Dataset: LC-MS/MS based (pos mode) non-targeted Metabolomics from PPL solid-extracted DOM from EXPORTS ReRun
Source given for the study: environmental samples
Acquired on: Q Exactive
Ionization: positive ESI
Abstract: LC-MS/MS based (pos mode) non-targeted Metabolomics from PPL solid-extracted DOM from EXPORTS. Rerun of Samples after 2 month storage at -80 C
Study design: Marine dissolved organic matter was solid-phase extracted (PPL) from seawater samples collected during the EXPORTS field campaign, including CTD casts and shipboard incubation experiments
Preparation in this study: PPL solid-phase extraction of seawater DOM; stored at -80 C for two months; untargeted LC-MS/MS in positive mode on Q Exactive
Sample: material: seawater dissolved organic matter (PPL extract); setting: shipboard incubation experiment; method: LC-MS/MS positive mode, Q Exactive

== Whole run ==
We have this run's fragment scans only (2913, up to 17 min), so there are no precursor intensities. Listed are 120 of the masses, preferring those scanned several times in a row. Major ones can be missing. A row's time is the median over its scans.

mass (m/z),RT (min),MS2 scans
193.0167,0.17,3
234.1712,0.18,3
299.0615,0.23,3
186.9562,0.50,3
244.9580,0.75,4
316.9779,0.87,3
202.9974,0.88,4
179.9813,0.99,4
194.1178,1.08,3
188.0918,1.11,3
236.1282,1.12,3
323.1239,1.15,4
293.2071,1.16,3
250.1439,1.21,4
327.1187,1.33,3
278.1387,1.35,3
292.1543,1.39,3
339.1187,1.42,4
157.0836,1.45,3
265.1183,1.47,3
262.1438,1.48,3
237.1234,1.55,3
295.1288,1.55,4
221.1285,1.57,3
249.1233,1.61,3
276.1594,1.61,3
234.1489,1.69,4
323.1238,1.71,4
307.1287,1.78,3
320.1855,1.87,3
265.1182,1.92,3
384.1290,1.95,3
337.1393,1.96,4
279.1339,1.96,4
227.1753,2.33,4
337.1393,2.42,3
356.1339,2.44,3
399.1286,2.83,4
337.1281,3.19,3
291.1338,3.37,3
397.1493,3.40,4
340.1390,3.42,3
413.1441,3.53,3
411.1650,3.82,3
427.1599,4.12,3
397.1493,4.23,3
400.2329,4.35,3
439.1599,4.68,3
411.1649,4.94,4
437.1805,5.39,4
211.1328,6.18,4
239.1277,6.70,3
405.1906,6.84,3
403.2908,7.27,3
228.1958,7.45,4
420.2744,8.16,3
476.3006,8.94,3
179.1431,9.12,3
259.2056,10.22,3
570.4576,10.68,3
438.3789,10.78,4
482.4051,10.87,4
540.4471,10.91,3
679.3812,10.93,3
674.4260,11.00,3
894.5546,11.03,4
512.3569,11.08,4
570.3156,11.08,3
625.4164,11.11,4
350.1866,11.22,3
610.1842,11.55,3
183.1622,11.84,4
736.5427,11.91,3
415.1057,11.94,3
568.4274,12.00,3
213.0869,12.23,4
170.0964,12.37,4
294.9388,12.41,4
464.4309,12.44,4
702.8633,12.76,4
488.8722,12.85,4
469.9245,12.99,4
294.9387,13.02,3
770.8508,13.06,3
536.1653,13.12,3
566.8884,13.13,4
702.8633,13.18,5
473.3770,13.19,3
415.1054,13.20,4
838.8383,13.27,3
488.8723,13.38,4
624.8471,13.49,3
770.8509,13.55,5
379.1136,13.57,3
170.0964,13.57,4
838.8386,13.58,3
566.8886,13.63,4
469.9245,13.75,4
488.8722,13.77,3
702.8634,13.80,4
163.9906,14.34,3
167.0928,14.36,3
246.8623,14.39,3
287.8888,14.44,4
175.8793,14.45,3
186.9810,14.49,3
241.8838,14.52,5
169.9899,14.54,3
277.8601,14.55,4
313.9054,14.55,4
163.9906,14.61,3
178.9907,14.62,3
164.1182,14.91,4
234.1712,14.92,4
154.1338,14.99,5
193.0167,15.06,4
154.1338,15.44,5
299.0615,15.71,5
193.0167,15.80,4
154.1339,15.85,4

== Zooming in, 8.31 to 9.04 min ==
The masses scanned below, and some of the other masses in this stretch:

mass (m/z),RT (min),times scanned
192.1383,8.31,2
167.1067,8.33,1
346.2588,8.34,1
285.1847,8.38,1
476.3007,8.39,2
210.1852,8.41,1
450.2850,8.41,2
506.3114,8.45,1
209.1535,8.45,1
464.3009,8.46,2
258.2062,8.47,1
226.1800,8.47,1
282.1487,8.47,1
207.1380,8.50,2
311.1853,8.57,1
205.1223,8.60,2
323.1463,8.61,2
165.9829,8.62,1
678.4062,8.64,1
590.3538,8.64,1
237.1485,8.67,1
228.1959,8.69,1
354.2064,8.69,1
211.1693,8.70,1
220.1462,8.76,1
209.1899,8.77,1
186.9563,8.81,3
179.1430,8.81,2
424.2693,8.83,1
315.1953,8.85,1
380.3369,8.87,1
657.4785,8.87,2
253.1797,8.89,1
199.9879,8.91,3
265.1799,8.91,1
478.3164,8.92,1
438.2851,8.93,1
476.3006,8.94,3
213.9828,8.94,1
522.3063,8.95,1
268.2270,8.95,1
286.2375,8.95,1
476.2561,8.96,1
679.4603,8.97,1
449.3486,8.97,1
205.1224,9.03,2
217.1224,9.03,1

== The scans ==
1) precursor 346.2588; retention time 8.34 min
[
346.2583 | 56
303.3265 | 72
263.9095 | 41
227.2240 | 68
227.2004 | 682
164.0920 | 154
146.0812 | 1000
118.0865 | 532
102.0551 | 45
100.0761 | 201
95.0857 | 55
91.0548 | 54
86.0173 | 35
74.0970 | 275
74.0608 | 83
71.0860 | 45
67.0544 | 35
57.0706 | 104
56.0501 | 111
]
Likely formula C18H35NO5 ([M+H]+, ion C18H36NO5+).
Fragment ions: 56.0501: C3H6N+; 57.0706: C4H9+; 71.0860: C5H11+; 74.0608: C3H8NO+; 74.0970: C4H12N+; 91.0548: C7H7+; 95.0857: C7H11+; 100.0761: C5H10NO+; 102.0551: C4H8NO2+; 118.0865: C5H12NO2+; 146.0812: C6H12NO3+; 164.0920: C6H14NO4+; 227.2004: C14H27O2+; 346.2583: precursor
Ranked candidates for C18H35NO5 [M+H]+: CCCCCCCCCCCC(=O)OCCN(CCO)CC(=O)O (in silico) 0.21; something else 0.79

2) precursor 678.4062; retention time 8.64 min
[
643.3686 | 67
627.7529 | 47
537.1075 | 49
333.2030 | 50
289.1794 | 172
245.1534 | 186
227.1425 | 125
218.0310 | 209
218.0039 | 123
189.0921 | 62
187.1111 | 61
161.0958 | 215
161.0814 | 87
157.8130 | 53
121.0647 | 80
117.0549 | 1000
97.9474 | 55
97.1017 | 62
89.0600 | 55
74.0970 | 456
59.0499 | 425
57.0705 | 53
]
The ion is C33H60NO13+.
Fragment ions: 57.0705: C4H9+; 59.0499: C3H7O+; 89.0600: C4H9O2+; 97.1017: C7H13+; 117.0549: C5H9O3+; 121.0647: C8H9O+; 161.0814: C7H13O4+; 161.0958: C11H13O+; 189.0921: C12H13O2+; 218.0310: C7H8NO7+; 245.1534: C16H21O2+; 643.3686: C33H55O12+

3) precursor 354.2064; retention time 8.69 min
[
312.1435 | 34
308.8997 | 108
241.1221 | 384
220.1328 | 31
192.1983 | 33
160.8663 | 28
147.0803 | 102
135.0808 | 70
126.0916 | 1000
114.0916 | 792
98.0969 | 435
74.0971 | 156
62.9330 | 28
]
The ion is C22H28NO3+.
Fragment ions: 74.0971: C4H12N+; 98.0969: C6H12N+; 114.0916: C6H12NO+; 126.0916: C7H12NO+; 135.0808: C9H11O+; 147.0803: C10H11O+; 241.1221: C16H17O2+

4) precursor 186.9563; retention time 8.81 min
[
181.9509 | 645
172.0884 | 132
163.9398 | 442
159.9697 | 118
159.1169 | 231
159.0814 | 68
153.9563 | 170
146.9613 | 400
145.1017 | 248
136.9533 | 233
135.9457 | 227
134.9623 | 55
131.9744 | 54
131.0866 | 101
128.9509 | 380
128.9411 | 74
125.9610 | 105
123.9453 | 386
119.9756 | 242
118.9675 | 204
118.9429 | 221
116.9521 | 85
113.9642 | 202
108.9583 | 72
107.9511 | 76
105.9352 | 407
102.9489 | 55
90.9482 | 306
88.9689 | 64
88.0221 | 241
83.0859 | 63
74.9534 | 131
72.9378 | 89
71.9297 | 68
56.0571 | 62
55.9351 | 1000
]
Reads as inorganic or metal-containing ion.

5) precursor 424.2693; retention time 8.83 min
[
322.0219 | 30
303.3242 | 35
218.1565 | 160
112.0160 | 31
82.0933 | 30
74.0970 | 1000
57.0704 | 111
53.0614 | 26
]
Tentative composition C23H38NO6+. This ion alone may not settle the call.
Fragment ions: 57.0704: C4H9+; 74.0970: C4H12N+

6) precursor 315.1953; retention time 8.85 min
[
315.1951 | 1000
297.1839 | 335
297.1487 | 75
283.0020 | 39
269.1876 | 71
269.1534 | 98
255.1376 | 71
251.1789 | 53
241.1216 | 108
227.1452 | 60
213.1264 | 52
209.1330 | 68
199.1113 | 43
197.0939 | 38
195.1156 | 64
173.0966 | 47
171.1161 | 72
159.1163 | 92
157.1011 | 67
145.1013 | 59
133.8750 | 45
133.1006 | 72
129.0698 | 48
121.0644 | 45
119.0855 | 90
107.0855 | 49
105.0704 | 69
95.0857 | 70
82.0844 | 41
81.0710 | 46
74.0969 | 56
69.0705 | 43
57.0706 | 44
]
The ion is C20H27O3+. A better scan would help confirm this.
Fragment ions: 57.0706: C4H9+; 69.0705: C5H9+; 81.0710: C6H9+; 95.0857: C7H11+; 105.0704: C8H9+; 107.0855: C8H11+; 119.0855: C9H11+; 121.0644: C8H9O+; 129.0698: C10H9+; 133.1006: C10H13+; 145.1013: C11H13+; 157.1011: C12H13+; 159.1163: C12H15+; 173.0966: C12H13O+; 199.1113: C14H15O+; 209.1330: C16H17+; 255.1376: C17H19O2+; 269.1534: C18H21O2+; 315.1951: precursor
Ranked candidates for C20H26O3 [M+H]+: Momilactone A, C=CC1(C)CCC2C(=CC3OC(=O)C4(C)C(=O)CCC2(C)C34)C1 0.10; something else 0.90

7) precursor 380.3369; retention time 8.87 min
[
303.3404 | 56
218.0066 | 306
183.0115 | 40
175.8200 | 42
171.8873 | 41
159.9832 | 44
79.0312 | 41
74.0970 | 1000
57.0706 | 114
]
Tentative composition C20H46NO5+. A better scan would help confirm this.
Fragment ions: 57.0706: C4H9+; 74.0970: C4H12N+
Ranked candidates for C20H42O5 [M+NH4]+: 3,6,9,12-Tetraoxatetracosan-1-ol, CCCCCCCCCCCCOCCOCCOCCOCCO 0.11; something else 0.89

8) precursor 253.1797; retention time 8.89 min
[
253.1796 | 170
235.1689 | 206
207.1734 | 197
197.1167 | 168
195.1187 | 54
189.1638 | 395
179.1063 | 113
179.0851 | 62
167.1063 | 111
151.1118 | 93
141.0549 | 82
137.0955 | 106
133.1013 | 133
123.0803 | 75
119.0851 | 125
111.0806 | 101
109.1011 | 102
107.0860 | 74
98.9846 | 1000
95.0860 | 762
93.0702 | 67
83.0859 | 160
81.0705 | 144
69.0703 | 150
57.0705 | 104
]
Likely formula C15H24O3 ([M+H]+, ion C15H25O3+).
Fragment ions: 57.0705: C4H9+; 69.0703: C5H9+; 81.0705: C6H9+; 83.0859: C6H11+; 93.0702: C7H9+; 95.0860: C7H11+; 107.0860: C8H11+; 109.1011: C8H13+; 111.0806: C7H11O+; 119.0851: C9H11+; 123.0803: C8H11O+; 133.1013: C10H13+; 137.0955: C9H13O+; 141.0549: C7H9O3+; 151.1118: C10H15O+; 167.1063: C10H15O2+; 179.1063: C11H15O2+; 189.1638: C14H21+; 235.1689: C15H23O2+; 253.1796: precursor

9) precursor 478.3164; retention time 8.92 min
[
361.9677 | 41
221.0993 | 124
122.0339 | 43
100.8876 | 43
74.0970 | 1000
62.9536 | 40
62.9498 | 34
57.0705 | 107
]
By mass alone: 74.0970 C4H12N+. Candidate ion formulas, none certain: C27H44NO6+, score 0.27. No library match.

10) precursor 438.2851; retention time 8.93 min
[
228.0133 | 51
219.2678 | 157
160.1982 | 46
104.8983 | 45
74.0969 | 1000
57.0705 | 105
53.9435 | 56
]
Tentative composition C24H40NO6+. This ion alone may not settle the call.
Fragment ions: 57.0705: C4H9+; 74.0969: C4H12N+

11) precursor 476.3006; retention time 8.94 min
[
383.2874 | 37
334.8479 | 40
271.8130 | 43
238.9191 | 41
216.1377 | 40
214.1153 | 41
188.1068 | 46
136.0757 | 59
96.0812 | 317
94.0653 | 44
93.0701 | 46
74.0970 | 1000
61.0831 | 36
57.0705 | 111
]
Tentative composition C27H42NO6+.
Fragment ions: 57.0705: C4H9+; 74.0970: C4H12N+; 93.0701: C7H9+; 94.0653: C6H8N+; 96.0812: C6H10N+; 136.0757: C8H10NO+; 188.1068: C12H14NO+
Ranked candidates for C27H38O6 [M+NH4]+: prednisolone tebutate, CC(C)(C)CC(=O)OCC(=O)C1(O)CCC2C3CCC4=CC(=O)C=CC4(C)C3C(O)CC21C 0.13; something else 0.87

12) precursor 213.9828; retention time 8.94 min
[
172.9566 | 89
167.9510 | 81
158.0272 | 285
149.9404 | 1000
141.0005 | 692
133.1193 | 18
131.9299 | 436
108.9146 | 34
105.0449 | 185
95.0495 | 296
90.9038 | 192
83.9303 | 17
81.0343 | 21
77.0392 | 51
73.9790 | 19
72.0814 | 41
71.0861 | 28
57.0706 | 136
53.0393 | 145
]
Reads as inorganic or metal-containing ion. A better scan would help confirm this.

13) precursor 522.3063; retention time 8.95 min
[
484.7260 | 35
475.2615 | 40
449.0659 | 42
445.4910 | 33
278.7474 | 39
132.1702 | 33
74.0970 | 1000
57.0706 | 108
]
Likely formula C28H43NO8 ([M+H]+, ion C28H44NO8+).
Fragment ions: 57.0706: C4H9+; 74.0970: C4H12N+
Ranked candidates for C28H43NO8 [M+H]+: CCC(C)NC(Cc1ccc(OC(=O)C(C)(C)C)c(OC(=O)C(C)(C)C)c1)(OC(=O)C(C)(C)C)C(=O)O 0.10; CCC(C)NC(Cc1ccc(OC(=O)C(C)(C)C)c(OC(=O)C(C)(C)C)c1)(OC(=O)C(C)CC)C(=O)O 0.04; something else 0.86

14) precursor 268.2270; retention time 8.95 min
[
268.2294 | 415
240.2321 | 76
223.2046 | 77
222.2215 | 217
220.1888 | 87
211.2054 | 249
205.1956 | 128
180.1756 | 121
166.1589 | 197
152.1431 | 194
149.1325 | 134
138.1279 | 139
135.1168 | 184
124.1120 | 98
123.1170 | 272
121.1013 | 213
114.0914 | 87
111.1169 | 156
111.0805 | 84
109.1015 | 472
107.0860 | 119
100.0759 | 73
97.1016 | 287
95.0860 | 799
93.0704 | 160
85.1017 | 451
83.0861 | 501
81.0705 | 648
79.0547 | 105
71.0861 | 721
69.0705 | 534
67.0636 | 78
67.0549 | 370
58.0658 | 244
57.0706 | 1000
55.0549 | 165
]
The ion is C16H30NO2+.
Fragment ions: 55.0549: C4H7+; 57.0706: C4H9+; 58.0658: C3H8N+; 67.0549: C5H7+; 69.0705: C5H9+; 71.0861: C5H11+; 79.0547: C6H7+; 81.0705: C6H9+; 83.0861: C6H11+; 85.1017: C6H13+; 93.0704: C7H9+; 95.0860: C7H11+; 97.1016: C7H13+; 100.0759: C5H10NO+; 107.0860: C8H11+; 109.1015: C8H13+; 111.0805: C7H11O+; 111.1169: C8H15+; 114.0914: C6H12NO+; 121.1013: C9H13+; 123.1170: C9H15+; 124.1120: C8H14N+; 135.1168: C10H15+; 138.1279: C9H16N+; 149.1325: C11H17+; 152.1431: C10H18N+; 166.1589: C11H20N+; 180.1756: C12H22N+; 205.1956: C15H25+; 211.2054: C14H27O+; 222.2215: C15H28N+; 240.2321: C15H30NO+; 268.2294: precursor
Ranked candidates for C16H31NO3 [M+H-H2O]+: Gly-C14:0, CCCCCCCCCCCCCC(=O)NCC(=O)O 0.20; something else 0.80

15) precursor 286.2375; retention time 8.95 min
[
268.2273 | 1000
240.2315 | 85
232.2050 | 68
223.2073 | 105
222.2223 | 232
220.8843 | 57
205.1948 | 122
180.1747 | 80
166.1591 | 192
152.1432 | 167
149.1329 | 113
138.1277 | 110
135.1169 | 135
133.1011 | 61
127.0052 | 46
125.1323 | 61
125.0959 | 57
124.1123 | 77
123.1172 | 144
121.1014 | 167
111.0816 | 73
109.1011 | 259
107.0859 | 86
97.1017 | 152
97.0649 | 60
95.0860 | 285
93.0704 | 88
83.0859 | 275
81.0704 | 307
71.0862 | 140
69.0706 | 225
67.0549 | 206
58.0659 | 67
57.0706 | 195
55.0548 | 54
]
Tentatively Gly-C14:0, CCCCCCCCCCCCCC(=O)NCC(=O)O or a related isomer (C16H31NO3, [M+H]+).
Fragment ions: 55.0548: C4H7+; 57.0706: C4H9+; 58.0659: C3H8N+; 67.0549: C5H7+; 69.0706: C5H9+; 71.0862: C5H11+; 81.0704: C6H9+; 83.0859: C6H11+; 93.0704: C7H9+; 95.0860: C7H11+; 97.0649: C6H9O+; 97.1017: C7H13+; 107.0859: C8H11+; 109.1011: C8H13+; 111.0816: C7H11O+; 121.1014: C9H13+; 123.1172: C9H15+; 124.1123: C8H14N+; 125.0959: C8H13O+; 125.1323: C9H17+; 133.1011: C10H13+; 135.1169: C10H15+; 138.1277: C9H16N+; 149.1329: C11H17+; 152.1432: C10H18N+; 166.1591: C11H20N+; 180.1747: C12H22N+; 205.1948: C15H25+; 222.2223: C15H28N+; 268.2273: C16H30NO2+

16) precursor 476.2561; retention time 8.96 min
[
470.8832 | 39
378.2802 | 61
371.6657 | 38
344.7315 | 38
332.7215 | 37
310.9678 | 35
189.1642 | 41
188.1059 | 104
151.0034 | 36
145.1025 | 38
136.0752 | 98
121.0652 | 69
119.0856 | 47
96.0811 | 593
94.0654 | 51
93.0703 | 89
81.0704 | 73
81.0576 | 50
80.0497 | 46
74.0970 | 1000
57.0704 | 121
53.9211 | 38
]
By mass alone: 121.0652 C8H9O+, 96.0811 C6H10N+, 94.0654 C6H8N+, 93.0703 C7H9+, 81.0704 C6H9+, 74.0970 C4H12N+, 57.0704 C4H9+. No confident formula. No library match.

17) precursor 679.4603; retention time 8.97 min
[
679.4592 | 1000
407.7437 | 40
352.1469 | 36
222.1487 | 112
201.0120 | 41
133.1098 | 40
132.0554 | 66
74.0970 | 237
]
The ion is C33H68NaO12+. This ion alone may not settle the call.

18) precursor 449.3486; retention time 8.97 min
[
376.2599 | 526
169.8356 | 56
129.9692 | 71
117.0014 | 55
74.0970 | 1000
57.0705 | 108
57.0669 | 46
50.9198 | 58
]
By mass alone: 74.0970 C4H12N+. Candidate ion formulas, none certain: C25H45N4O3+, score 0.44. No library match.

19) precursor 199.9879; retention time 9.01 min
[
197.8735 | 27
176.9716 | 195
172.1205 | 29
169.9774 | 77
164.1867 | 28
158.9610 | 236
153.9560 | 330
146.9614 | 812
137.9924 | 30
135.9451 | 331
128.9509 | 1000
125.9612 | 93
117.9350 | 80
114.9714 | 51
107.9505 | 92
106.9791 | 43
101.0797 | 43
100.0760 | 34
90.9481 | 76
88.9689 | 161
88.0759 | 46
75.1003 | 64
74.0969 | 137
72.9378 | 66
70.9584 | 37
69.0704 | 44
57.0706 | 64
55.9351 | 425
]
Reads as inorganic or metal-containing ion.

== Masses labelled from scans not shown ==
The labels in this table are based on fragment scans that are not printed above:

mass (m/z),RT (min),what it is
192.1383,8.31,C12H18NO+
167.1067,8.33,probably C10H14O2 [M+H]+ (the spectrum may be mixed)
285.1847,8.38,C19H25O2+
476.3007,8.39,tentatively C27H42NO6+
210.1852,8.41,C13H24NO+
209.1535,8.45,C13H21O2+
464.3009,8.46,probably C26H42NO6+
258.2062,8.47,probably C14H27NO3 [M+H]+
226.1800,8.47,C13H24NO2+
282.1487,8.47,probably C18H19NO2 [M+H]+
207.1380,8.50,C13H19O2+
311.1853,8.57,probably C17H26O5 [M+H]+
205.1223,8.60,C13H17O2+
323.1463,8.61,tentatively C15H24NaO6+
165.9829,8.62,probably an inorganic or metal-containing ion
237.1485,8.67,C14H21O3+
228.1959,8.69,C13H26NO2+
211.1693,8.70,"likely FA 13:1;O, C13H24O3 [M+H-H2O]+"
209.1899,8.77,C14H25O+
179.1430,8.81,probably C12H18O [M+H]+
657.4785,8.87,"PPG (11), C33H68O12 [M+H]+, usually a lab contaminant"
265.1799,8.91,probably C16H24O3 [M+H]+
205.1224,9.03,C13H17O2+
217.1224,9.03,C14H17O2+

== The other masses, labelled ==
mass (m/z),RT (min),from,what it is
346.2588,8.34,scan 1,probably C18H35NO5 [M+H]+
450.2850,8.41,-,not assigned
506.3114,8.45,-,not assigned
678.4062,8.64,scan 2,C33H60NO13+
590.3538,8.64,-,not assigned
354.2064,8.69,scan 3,C22H28NO3+
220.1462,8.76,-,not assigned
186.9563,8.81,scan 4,probably an inorganic or metal-containing ion
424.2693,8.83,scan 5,tentatively C23H38NO6+
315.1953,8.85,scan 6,probably C20H27O3+
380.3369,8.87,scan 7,tentatively C20H46NO5+
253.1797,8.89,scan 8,probably C15H24O3 [M+H]+
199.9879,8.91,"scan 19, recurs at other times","probably an inorganic or metal-containing ion (perhaps background, or a peak's tail)"
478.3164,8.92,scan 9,not assigned
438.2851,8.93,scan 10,tentatively C24H40NO6+
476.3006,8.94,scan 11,tentatively C27H42NO6+
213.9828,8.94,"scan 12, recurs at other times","probably an inorganic or metal-containing ion (perhaps background, or a peak's tail)"
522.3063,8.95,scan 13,probably C28H43NO8 [M+H]+
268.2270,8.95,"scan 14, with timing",probably [M+H-H2O]+ of the molecule that gives 286.2375 (tentatively Gly-C14:0 or an isomer)
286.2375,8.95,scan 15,"tentatively Gly-C14:0 or an isomer, C16H31NO3 [M+H]+"
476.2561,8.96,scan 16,not assigned
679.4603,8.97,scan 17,probably C33H68NaO12+
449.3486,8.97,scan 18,not assigned

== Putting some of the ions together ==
- At 8.95 min, 2 masses probably come from one molecule, tentatively Gly-C14:0 or an isomer (C16H31NO3): 286.2375 [M+H]+ and 268.2270 [M+H-H2O]+.